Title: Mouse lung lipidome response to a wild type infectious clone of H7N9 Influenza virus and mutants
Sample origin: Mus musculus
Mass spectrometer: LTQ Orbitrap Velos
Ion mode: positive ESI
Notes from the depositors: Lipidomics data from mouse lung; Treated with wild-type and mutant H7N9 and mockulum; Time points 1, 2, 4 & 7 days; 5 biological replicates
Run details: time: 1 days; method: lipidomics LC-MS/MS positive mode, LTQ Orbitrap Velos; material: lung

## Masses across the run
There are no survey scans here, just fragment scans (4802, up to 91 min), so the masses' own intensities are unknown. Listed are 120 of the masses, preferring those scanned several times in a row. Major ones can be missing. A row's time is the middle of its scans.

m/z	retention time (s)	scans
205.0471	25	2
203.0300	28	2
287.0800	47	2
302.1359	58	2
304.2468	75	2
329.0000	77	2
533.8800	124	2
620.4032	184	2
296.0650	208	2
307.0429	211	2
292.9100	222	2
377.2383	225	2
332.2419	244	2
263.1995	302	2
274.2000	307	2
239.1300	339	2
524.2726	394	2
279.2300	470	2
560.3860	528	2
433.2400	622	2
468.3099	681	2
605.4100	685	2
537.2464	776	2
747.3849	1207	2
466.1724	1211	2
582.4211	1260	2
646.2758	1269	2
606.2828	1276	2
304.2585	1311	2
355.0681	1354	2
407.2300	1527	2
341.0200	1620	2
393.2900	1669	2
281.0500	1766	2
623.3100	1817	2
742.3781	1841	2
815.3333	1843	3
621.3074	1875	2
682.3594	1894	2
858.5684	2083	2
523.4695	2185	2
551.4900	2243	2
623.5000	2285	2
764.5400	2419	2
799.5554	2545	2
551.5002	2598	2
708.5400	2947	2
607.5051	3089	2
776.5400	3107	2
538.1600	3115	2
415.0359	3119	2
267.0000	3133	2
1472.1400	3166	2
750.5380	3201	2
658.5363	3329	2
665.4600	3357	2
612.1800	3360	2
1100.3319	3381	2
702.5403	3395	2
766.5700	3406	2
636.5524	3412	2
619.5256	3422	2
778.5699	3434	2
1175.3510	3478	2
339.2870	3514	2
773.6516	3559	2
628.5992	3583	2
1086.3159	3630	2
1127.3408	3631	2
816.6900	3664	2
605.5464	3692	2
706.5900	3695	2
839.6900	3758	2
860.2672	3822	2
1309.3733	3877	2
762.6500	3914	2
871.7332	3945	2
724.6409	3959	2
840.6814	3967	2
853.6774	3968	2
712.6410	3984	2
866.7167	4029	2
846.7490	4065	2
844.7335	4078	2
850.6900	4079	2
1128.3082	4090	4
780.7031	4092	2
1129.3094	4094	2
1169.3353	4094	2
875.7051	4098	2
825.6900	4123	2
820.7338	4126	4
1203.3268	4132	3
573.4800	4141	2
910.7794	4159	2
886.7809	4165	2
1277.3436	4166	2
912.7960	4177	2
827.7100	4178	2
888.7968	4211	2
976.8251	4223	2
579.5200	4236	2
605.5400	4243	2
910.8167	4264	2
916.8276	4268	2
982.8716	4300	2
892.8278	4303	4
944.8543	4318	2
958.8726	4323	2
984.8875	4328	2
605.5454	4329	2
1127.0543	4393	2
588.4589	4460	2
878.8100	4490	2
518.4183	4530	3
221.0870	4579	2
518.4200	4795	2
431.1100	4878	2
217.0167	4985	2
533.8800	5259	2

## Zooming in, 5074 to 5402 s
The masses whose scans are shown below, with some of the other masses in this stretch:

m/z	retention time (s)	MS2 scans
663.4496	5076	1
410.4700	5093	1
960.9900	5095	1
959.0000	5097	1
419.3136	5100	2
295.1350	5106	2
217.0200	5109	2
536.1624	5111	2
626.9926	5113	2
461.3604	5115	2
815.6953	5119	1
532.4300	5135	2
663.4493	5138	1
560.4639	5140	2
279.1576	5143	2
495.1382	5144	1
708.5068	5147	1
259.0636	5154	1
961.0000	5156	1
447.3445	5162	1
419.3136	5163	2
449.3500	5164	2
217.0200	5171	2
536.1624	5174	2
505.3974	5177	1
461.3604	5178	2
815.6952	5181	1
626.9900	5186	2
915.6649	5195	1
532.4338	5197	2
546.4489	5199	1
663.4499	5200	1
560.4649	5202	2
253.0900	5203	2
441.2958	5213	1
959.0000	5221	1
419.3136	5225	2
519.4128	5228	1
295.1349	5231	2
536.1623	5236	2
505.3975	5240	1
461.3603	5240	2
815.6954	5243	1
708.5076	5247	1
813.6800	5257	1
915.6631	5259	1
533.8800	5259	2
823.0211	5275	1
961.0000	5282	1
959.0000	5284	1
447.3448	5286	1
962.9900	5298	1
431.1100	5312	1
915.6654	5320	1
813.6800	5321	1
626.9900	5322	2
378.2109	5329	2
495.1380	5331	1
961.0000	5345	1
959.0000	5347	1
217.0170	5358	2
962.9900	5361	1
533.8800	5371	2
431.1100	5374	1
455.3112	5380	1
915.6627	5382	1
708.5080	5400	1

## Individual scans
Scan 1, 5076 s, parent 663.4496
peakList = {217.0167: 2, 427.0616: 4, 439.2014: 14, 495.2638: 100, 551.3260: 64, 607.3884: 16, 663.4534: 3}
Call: [M+H]+ of C42H63O4P, probably Tris(2,4-di-tert-butylphenyl)phosphate, CC(C)(C)c1ccc(OP(=O)(Oc2ccc(C(C)(C)C)cc2C(C)(C)C)Oc2ccc(C(C)(C)C)cc2C(C)(C)C)c(C(C)(C)C)c1. (p = 0.80). Class: Organic phosphoric acids and derivatives.
Annotated peaks:
- 663.4534 = C42H64O4P+ precursor
- 607.3884 = C38H56O4P+ (C4H8 lost)
- 551.3260 = C34H48O4P+ (C8H16 lost)
- 495.2638 = C30H40O4P+ (C12H24 lost)
- 439.2014 = C26H32O4P+
Possible structures for C42H63O4P [M+H]+ (probability):
- Tris(2,4-di-tert-butylphenyl)phosphate, CC(C)(C)c1ccc(OP(=O)(Oc2ccc(C(C)(C)C)cc2C(C)(C)C)Oc2ccc(C(C)(C)C)cc2C(C)(C)C)c(C(C)(C)C)c1, p=0.80
- tris(3,5-ditert-butylphenyl) phosphate, CC(C)(C)c1cc(OP(=O)(Oc2cc(C(C)(C)C)cc(C(C)(C)C)c2)Oc2cc(C(C)(C)C)cc(C(C)(C)C)c2)cc(C(C)(C)C)c1, p=0.04
- none of these, p=0.16

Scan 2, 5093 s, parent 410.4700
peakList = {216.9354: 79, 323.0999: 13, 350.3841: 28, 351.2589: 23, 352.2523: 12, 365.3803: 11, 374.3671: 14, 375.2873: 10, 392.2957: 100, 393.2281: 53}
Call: Ion formula probably C28H60N+.

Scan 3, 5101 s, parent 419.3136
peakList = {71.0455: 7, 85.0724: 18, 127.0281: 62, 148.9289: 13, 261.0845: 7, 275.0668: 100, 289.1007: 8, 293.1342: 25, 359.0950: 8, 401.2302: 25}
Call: Ion formula probably C26H43O4+. This scan alone may not settle the call. Much of the strong signal is not assigned to this ion.

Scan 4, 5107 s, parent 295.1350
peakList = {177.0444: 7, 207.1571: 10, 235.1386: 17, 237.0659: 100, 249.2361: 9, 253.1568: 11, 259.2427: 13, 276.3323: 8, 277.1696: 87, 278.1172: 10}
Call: Likely siloxane background ion. This scan alone may not settle the call. (p = 0.93)

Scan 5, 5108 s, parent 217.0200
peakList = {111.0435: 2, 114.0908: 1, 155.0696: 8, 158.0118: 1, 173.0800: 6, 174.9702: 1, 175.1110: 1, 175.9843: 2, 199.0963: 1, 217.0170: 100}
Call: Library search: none. No confident formula.

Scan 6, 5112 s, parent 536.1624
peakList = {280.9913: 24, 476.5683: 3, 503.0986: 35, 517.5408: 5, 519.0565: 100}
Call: Likely siloxane background ion. This scan alone may not settle the call. (p = 0.93)

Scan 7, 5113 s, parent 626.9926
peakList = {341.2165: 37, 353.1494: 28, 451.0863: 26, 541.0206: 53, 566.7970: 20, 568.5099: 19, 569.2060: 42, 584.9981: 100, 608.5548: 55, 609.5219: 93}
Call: Likely inorganic or metal-containing ion. This scan alone may not settle the call. (p = 0.78)

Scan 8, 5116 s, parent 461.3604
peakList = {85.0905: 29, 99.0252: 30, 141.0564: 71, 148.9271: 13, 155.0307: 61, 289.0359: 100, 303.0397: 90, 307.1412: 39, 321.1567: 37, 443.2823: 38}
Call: Ion formula probably C29H49O4+. This scan alone may not settle the call. Much of the strong signal is not assigned to this ion.

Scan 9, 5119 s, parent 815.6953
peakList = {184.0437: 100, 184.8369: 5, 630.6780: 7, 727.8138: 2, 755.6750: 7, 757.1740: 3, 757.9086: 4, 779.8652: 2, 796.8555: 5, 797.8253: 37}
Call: Ion formula probably C47H96N2O6P+. (p = 0.73).
Annotated peaks:
- 755.6750 = C45H92N2O4P+ (C2H4O2 lost)

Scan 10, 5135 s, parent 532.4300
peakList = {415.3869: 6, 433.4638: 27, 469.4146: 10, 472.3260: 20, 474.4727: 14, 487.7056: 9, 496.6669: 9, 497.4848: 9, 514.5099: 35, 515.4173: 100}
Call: Ion formula probably C33H58NO4+. This scan alone may not settle the call. Much of the strong signal is not assigned to this ion.

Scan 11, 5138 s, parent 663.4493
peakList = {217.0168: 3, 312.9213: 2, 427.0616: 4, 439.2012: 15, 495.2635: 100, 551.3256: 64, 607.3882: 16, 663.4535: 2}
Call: [M+H]+ of C42H63O4P, probably Tris(2,4-di-tert-butylphenyl)phosphate, CC(C)(C)c1ccc(OP(=O)(Oc2ccc(C(C)(C)C)cc2C(C)(C)C)Oc2ccc(C(C)(C)C)cc2C(C)(C)C)c(C(C)(C)C)c1. (p = 0.80). Class: Organic phosphoric acids and derivatives.
Annotated peaks:
- 663.4535 = C42H64O4P+ precursor
- 607.3882 = C38H56O4P+ (C4H8 lost)
- 551.3256 = C34H48O4P+ (C8H16 lost)
- 495.2635 = C30H40O4P+ (C12H24 lost)
- 439.2012 = C26H32O4P+
Possible structures for C42H63O4P [M+H]+ (probability):
- Tris(2,4-di-tert-butylphenyl)phosphate, CC(C)(C)c1ccc(OP(=O)(Oc2ccc(C(C)(C)C)cc2C(C)(C)C)Oc2ccc(C(C)(C)C)cc2C(C)(C)C)c(C(C)(C)C)c1, p=0.80
- tris(3,5-ditert-butylphenyl) phosphate, CC(C)(C)c1cc(OP(=O)(Oc2cc(C(C)(C)C)cc(C(C)(C)C)c2)Oc2cc(C(C)(C)C)cc(C(C)(C)C)c2)cc(C(C)(C)C)c1, p=0.04
- none of these, p=0.16

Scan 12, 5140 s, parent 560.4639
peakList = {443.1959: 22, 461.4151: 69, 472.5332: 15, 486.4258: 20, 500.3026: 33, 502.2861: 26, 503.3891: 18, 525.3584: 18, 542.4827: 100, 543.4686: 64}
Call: Ion formula probably C35H62NO4+. This scan alone may not settle the call.

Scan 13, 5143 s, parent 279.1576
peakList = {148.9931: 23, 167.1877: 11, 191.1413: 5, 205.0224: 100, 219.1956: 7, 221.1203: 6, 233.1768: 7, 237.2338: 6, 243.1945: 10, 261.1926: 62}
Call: The ion is C16H23O4+. This scan alone may not settle the call. Much of the strong signal is not assigned to this ion.

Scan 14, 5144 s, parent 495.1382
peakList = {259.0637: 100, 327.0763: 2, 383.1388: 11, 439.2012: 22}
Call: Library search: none. Candidate ion formulas, none certain: C20H28N2NaO9S+, score 0.17.

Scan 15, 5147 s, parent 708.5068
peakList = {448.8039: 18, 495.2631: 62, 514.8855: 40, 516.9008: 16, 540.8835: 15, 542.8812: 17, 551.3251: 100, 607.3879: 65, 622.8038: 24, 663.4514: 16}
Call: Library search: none. Candidate ion formulas, none certain: C44H71NO4P+, score 0.10. Neutral losses: C2H7N to 663.4514.

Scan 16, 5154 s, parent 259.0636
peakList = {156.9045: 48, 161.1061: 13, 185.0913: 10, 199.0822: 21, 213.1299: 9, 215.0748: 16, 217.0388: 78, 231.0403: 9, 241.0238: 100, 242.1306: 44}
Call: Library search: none. No confident formula. Neutral losses: CO2 to 215.0748.

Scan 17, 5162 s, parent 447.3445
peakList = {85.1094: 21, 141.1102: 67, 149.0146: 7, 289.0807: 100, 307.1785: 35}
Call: Ion formula probably C28H47O4+. This scan alone may not settle the call. Much of the strong signal is not assigned to this ion.

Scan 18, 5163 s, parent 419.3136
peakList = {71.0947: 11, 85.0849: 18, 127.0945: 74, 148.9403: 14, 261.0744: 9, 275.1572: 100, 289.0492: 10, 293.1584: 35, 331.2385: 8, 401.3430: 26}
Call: Ion formula probably C26H43O4+. This scan alone may not settle the call. Much of the strong signal is not assigned to this ion.

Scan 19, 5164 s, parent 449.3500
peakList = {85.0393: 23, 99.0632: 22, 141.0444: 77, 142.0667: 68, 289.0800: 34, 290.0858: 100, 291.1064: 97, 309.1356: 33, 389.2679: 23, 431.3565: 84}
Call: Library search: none. No confident formula. Fragments with one fitting formula: 141.0444 C9H5N2+, 85.0393 C3H5N2O+.

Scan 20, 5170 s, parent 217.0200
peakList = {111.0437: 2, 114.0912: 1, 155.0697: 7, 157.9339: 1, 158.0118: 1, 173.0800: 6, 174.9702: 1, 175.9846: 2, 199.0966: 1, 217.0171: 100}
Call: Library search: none. No confident formula.

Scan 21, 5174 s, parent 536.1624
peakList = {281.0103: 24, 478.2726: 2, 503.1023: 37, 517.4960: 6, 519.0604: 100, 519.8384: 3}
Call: Likely siloxane background ion. This scan alone may not settle the call. (p = 0.93)

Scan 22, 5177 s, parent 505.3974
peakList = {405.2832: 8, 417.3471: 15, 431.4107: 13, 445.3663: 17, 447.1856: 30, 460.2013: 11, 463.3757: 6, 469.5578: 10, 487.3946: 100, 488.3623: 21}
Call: Ion formula probably C30H53N2O4+. Much of the strong signal is not assigned to this ion.

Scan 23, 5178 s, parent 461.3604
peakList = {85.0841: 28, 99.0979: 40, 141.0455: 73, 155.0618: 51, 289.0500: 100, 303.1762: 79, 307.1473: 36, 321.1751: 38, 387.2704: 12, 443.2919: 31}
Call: The ion is C29H49O4+. This scan alone may not settle the call. Much of the strong signal is not assigned to this ion.

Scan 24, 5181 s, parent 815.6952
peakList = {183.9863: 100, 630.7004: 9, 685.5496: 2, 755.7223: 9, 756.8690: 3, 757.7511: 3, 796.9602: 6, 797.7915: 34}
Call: Ion formula probably C47H96N2O6P+.

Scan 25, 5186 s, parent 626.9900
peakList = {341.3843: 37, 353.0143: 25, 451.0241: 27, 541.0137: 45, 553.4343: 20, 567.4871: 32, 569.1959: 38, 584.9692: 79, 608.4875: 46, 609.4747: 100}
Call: Likely inorganic or metal-containing ion. This scan alone may not settle the call. (p = 0.78)

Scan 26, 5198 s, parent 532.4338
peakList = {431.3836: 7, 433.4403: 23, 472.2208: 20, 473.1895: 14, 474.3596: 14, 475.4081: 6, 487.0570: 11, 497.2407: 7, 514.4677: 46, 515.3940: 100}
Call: Ion formula probably C33H58NO4+.

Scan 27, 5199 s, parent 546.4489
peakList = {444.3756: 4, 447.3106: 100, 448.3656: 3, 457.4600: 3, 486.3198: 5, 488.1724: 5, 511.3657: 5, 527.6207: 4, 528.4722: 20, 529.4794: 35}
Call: Ion formula probably C34H60NO4+. This scan alone may not settle the call. Much of the strong signal is not assigned to this ion.

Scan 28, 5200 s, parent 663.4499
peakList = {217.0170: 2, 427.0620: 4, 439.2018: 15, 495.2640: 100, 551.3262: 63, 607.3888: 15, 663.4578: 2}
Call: [M+H]+ of C42H63O4P, probably Tris(2,4-di-tert-butylphenyl)phosphate, CC(C)(C)c1ccc(OP(=O)(Oc2ccc(C(C)(C)C)cc2C(C)(C)C)Oc2ccc(C(C)(C)C)cc2C(C)(C)C)c(C(C)(C)C)c1. (p = 0.80). Class: Organic phosphoric acids and derivatives.
Annotated peaks:
- 663.4578 = C42H64O4P+ precursor
- 607.3888 = C38H56O4P+ (C4H8 lost)
- 551.3262 = C34H48O4P+ (C8H16 lost)
- 495.2640 = C30H40O4P+ (C12H24 lost)
- 439.2018 = C26H32O4P+
Possible structures for C42H63O4P [M+H]+ (probability):
- Tris(2,4-di-tert-butylphenyl)phosphate, CC(C)(C)c1ccc(OP(=O)(Oc2ccc(C(C)(C)C)cc2C(C)(C)C)Oc2ccc(C(C)(C)C)cc2C(C)(C)C)c(C(C)(C)C)c1, p=0.80
- tris(3,5-ditert-butylphenyl) phosphate, CC(C)(C)c1cc(OP(=O)(Oc2cc(C(C)(C)C)cc(C(C)(C)C)c2)Oc2cc(C(C)(C)C)cc(C(C)(C)C)c2)cc(C(C)(C)C)c1, p=0.04
- none of these, p=0.16

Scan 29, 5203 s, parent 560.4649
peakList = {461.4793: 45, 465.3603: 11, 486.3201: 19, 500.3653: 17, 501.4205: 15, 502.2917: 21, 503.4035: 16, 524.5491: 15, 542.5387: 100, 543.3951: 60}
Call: Ion formula probably C35H62NO4+. This scan alone may not settle the call. Much of the strong signal is not assigned to this ion.

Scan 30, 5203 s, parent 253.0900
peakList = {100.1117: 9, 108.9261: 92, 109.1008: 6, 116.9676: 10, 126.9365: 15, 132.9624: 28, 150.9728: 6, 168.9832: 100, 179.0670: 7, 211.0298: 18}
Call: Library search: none. No confident formula. Fragments with one fitting formula: 109.1008 C8H13+.

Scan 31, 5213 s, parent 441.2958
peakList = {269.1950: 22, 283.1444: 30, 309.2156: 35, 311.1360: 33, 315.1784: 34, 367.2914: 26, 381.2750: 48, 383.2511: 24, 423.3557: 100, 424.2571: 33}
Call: Ion formula probably C26H42NaO4+. This ion alone may not settle the call. Much of the strong signal is not assigned to this ion.

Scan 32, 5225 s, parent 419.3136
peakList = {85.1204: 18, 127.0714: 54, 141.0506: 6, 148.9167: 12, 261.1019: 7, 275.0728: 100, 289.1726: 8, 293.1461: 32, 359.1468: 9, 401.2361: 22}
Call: The ion is C26H43O4+. This scan alone may not settle the call. Much of the strong signal is not assigned to this ion.

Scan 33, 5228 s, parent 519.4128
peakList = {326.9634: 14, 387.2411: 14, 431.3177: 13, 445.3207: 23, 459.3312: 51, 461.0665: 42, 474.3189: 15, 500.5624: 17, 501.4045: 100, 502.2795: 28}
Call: Ion formula probably C31H55N2O4+.

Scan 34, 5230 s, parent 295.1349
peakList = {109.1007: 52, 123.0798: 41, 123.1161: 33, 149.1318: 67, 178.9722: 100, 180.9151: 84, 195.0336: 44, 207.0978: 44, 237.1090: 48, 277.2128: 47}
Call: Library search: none. No confident formula. Fragments with one fitting formula: 149.1318 C11H17+, 123.1161 C9H15+, 109.1007 C8H13+.

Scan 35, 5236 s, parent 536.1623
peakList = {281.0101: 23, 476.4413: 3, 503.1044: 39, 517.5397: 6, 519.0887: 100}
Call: Likely siloxane background ion. This scan alone may not settle the call. (p = 0.93)

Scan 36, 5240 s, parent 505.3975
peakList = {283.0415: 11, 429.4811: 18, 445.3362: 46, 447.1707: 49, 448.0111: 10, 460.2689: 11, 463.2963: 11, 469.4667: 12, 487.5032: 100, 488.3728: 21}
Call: Ion formula probably C30H53N2O4+. Much of the strong signal is not assigned to this ion.

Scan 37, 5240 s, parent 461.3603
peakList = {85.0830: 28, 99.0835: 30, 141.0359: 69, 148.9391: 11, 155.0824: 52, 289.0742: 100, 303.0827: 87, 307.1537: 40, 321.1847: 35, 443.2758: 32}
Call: The ion is C29H49O4+. This scan alone may not settle the call. Much of the strong signal is not assigned to this ion.

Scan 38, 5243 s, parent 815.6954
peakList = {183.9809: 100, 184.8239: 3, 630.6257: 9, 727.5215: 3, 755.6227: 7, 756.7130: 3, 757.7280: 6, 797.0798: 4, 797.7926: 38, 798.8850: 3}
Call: Ion formula probably C47H96N2O6P+. This scan alone may not settle the call.

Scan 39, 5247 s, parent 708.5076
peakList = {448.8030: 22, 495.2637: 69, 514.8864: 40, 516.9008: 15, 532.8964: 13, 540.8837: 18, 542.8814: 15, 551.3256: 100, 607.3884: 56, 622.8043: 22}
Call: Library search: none. Candidate ion formulas, none certain: C44H71NO4P+, score 0.09.

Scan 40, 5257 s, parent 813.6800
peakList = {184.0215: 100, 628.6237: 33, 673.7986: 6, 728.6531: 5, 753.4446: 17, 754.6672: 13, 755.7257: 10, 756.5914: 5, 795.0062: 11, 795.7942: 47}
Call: Ion formula probably C47H94N2O6P+. This scan alone may not settle the call. Much of the strong signal is not assigned to this ion.

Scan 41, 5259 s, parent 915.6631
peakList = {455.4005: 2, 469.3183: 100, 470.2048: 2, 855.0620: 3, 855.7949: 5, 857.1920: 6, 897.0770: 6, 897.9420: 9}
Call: Ion formula probably C56H92NaO8+. This scan alone may not settle the call.

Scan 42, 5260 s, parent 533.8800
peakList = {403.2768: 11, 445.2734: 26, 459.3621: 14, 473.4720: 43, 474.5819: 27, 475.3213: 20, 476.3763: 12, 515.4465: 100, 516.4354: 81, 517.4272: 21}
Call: Likely inorganic or metal-containing ion. This scan alone may not settle the call. (p = 0.78)

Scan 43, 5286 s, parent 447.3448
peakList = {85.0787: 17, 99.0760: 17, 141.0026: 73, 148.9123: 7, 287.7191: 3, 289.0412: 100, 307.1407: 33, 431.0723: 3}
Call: Ion formula probably C28H47O4+. Much of the strong signal is not assigned to this ion.

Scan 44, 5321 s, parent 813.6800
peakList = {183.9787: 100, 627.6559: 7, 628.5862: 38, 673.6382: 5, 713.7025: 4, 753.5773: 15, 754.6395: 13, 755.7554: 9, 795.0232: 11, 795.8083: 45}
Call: Ion formula probably C47H94N2O6P+.

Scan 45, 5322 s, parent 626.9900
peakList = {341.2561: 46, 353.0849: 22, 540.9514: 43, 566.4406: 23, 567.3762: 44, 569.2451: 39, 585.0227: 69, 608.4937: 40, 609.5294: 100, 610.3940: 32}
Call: Likely inorganic or metal-containing ion. This scan alone may not settle the call. (p = 0.78)

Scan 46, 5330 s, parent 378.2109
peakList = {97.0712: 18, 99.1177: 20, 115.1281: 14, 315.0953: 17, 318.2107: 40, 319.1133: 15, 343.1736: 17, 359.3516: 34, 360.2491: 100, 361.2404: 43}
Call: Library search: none. No confident formula. Neutral losses: H2O + NH3 to 343.1736.

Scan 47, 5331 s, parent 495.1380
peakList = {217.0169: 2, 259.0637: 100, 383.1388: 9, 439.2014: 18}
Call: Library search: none. Candidate ion formulas, none certain: C20H28N2NaO9S+, score 0.16.

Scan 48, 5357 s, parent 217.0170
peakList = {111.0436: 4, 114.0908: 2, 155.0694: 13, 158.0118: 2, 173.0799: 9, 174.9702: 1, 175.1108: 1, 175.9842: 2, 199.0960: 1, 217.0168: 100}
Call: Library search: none. No confident formula. Neutral losses: C3H6 to 174.9702. Fragments with one fitting formula: 111.0436 C6H7O2+.

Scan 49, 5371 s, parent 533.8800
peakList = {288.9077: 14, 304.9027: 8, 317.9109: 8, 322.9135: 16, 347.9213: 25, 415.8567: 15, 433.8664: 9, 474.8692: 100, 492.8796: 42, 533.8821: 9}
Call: Likely inorganic or metal-containing ion. (p = 0.80)

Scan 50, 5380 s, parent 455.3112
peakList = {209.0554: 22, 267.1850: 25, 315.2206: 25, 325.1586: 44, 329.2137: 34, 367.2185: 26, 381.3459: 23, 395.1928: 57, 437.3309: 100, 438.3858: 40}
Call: Ion formula probably C27H44NaO4+. This ion alone may not settle the call.

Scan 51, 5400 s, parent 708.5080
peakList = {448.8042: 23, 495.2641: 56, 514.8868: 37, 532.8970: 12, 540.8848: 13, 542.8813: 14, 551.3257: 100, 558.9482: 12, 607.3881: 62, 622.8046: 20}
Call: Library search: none. Candidate ion formulas, none certain: C44H71NO4P+, score 0.12.

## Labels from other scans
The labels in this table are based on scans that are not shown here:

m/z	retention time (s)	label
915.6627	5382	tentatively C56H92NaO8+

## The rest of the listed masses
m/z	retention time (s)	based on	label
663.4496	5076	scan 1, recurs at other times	likely Tris(2,4-di-tert-butylphenyl)phosphate, C42H63O4P [M+H]+, usually a lab contaminant (perhaps background, or a peak's tail)
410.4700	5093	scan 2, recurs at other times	tentatively C28H60N+ (perhaps background, or a peak's tail)
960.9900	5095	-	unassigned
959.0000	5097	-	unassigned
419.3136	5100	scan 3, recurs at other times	tentatively C26H43O4+ (the spectrum may be mixed) (perhaps background, or a peak's tail)
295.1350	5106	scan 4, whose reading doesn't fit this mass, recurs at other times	unassigned (perhaps background, or a peak's tail)
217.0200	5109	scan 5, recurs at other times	unassigned (perhaps background, or a peak's tail)
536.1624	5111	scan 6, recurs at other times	probably a siloxane background ion (perhaps background, or a peak's tail)
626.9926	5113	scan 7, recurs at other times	probably an inorganic or metal-containing ion (perhaps background, or a peak's tail)
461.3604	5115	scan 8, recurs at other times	tentatively C29H49O4+ (the spectrum may be mixed) (perhaps background, or a peak's tail)
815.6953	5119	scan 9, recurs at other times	tentatively C47H96N2O6P+ (perhaps background, or a peak's tail)
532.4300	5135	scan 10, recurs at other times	tentatively C33H58NO4+ (the spectrum may be mixed) (perhaps background, or a peak's tail)
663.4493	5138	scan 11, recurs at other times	likely Tris(2,4-di-tert-butylphenyl)phosphate, C42H63O4P [M+H]+, usually a lab contaminant (perhaps background, or a peak's tail)
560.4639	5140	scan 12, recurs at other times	tentatively C35H62NO4+ (perhaps background, or a peak's tail)
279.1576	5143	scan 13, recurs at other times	probably C16H23O4+ (the spectrum may be mixed) (perhaps background, or a peak's tail)
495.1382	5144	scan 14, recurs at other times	unassigned (perhaps background, or a peak's tail)
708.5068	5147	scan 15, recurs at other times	unassigned (perhaps background, or a peak's tail)
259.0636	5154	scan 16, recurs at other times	unassigned (perhaps background, or a peak's tail)
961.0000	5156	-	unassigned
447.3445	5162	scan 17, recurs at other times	tentatively C28H47O4+ (the spectrum may be mixed) (perhaps background, or a peak's tail)
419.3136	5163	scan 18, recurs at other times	tentatively C26H43O4+ (the spectrum may be mixed) (perhaps background, or a peak's tail)
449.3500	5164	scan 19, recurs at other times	unassigned (perhaps background, or a peak's tail)
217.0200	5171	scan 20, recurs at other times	unassigned (perhaps background, or a peak's tail)
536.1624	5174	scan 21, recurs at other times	probably a siloxane background ion (perhaps background, or a peak's tail)
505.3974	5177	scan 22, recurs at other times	tentatively C30H53N2O4+ (the spectrum may be mixed) (perhaps background, or a peak's tail)
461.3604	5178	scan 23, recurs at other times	probably C29H49O4+ (the spectrum may be mixed) (perhaps background, or a peak's tail)
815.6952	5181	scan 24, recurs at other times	tentatively C47H96N2O6P+ (perhaps background, or a peak's tail)
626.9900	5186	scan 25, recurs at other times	probably an inorganic or metal-containing ion (perhaps background, or a peak's tail)
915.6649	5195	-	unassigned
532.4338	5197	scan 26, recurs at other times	tentatively C33H58NO4+ (perhaps background, or a peak's tail)
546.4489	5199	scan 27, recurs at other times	tentatively C34H60NO4+ (the spectrum may be mixed) (perhaps background, or a peak's tail)
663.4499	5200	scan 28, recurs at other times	likely Tris(2,4-di-tert-butylphenyl)phosphate, C42H63O4P [M+H]+, usually a lab contaminant (perhaps background, or a peak's tail)
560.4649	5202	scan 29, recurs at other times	tentatively C35H62NO4+ (the spectrum may be mixed) (perhaps background, or a peak's tail)
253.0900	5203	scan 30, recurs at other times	unassigned (perhaps background, or a peak's tail)
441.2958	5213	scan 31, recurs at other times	tentatively C26H42NaO4+ (the spectrum may be mixed) (perhaps background, or a peak's tail)
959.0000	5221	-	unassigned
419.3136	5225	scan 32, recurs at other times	probably C26H43O4+ (the spectrum may be mixed) (perhaps background, or a peak's tail)
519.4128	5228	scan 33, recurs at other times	tentatively C31H55N2O4+ (perhaps background, or a peak's tail)
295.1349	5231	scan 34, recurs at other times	unassigned (perhaps background, or a peak's tail)
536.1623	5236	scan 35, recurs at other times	probably a siloxane background ion (perhaps background, or a peak's tail)
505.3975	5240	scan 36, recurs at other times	tentatively C30H53N2O4+ (the spectrum may be mixed) (perhaps background, or a peak's tail)
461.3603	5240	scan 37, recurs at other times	probably C29H49O4+ (the spectrum may be mixed) (perhaps background, or a peak's tail)
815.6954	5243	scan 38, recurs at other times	tentatively C47H96N2O6P+ (perhaps background, or a peak's tail)
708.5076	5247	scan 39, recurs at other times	unassigned (perhaps background, or a peak's tail)
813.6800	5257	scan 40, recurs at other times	tentatively C47H94N2O6P+ (the spectrum may be mixed) (perhaps background, or a peak's tail)
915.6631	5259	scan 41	tentatively C56H92NaO8+
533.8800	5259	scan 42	probably an inorganic or metal-containing ion
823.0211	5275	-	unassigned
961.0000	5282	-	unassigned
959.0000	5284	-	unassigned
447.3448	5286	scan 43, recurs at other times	tentatively C28H47O4+ (the spectrum may be mixed) (perhaps background, or a peak's tail)
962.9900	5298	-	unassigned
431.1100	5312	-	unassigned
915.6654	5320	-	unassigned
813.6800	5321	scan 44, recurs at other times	tentatively C47H94N2O6P+ (perhaps background, or a peak's tail)
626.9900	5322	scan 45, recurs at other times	probably an inorganic or metal-containing ion (perhaps background, or a peak's tail)
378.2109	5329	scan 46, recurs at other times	unassigned (perhaps background, or a peak's tail)
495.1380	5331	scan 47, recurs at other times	unassigned (perhaps background, or a peak's tail)
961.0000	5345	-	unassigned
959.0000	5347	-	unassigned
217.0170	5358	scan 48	unassigned
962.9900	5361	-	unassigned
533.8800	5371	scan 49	probably an inorganic or metal-containing ion
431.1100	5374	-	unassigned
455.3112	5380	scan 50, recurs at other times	tentatively C27H44NaO4+ (perhaps background, or a peak's tail)
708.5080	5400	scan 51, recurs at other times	unassigned (perhaps background, or a peak's tail)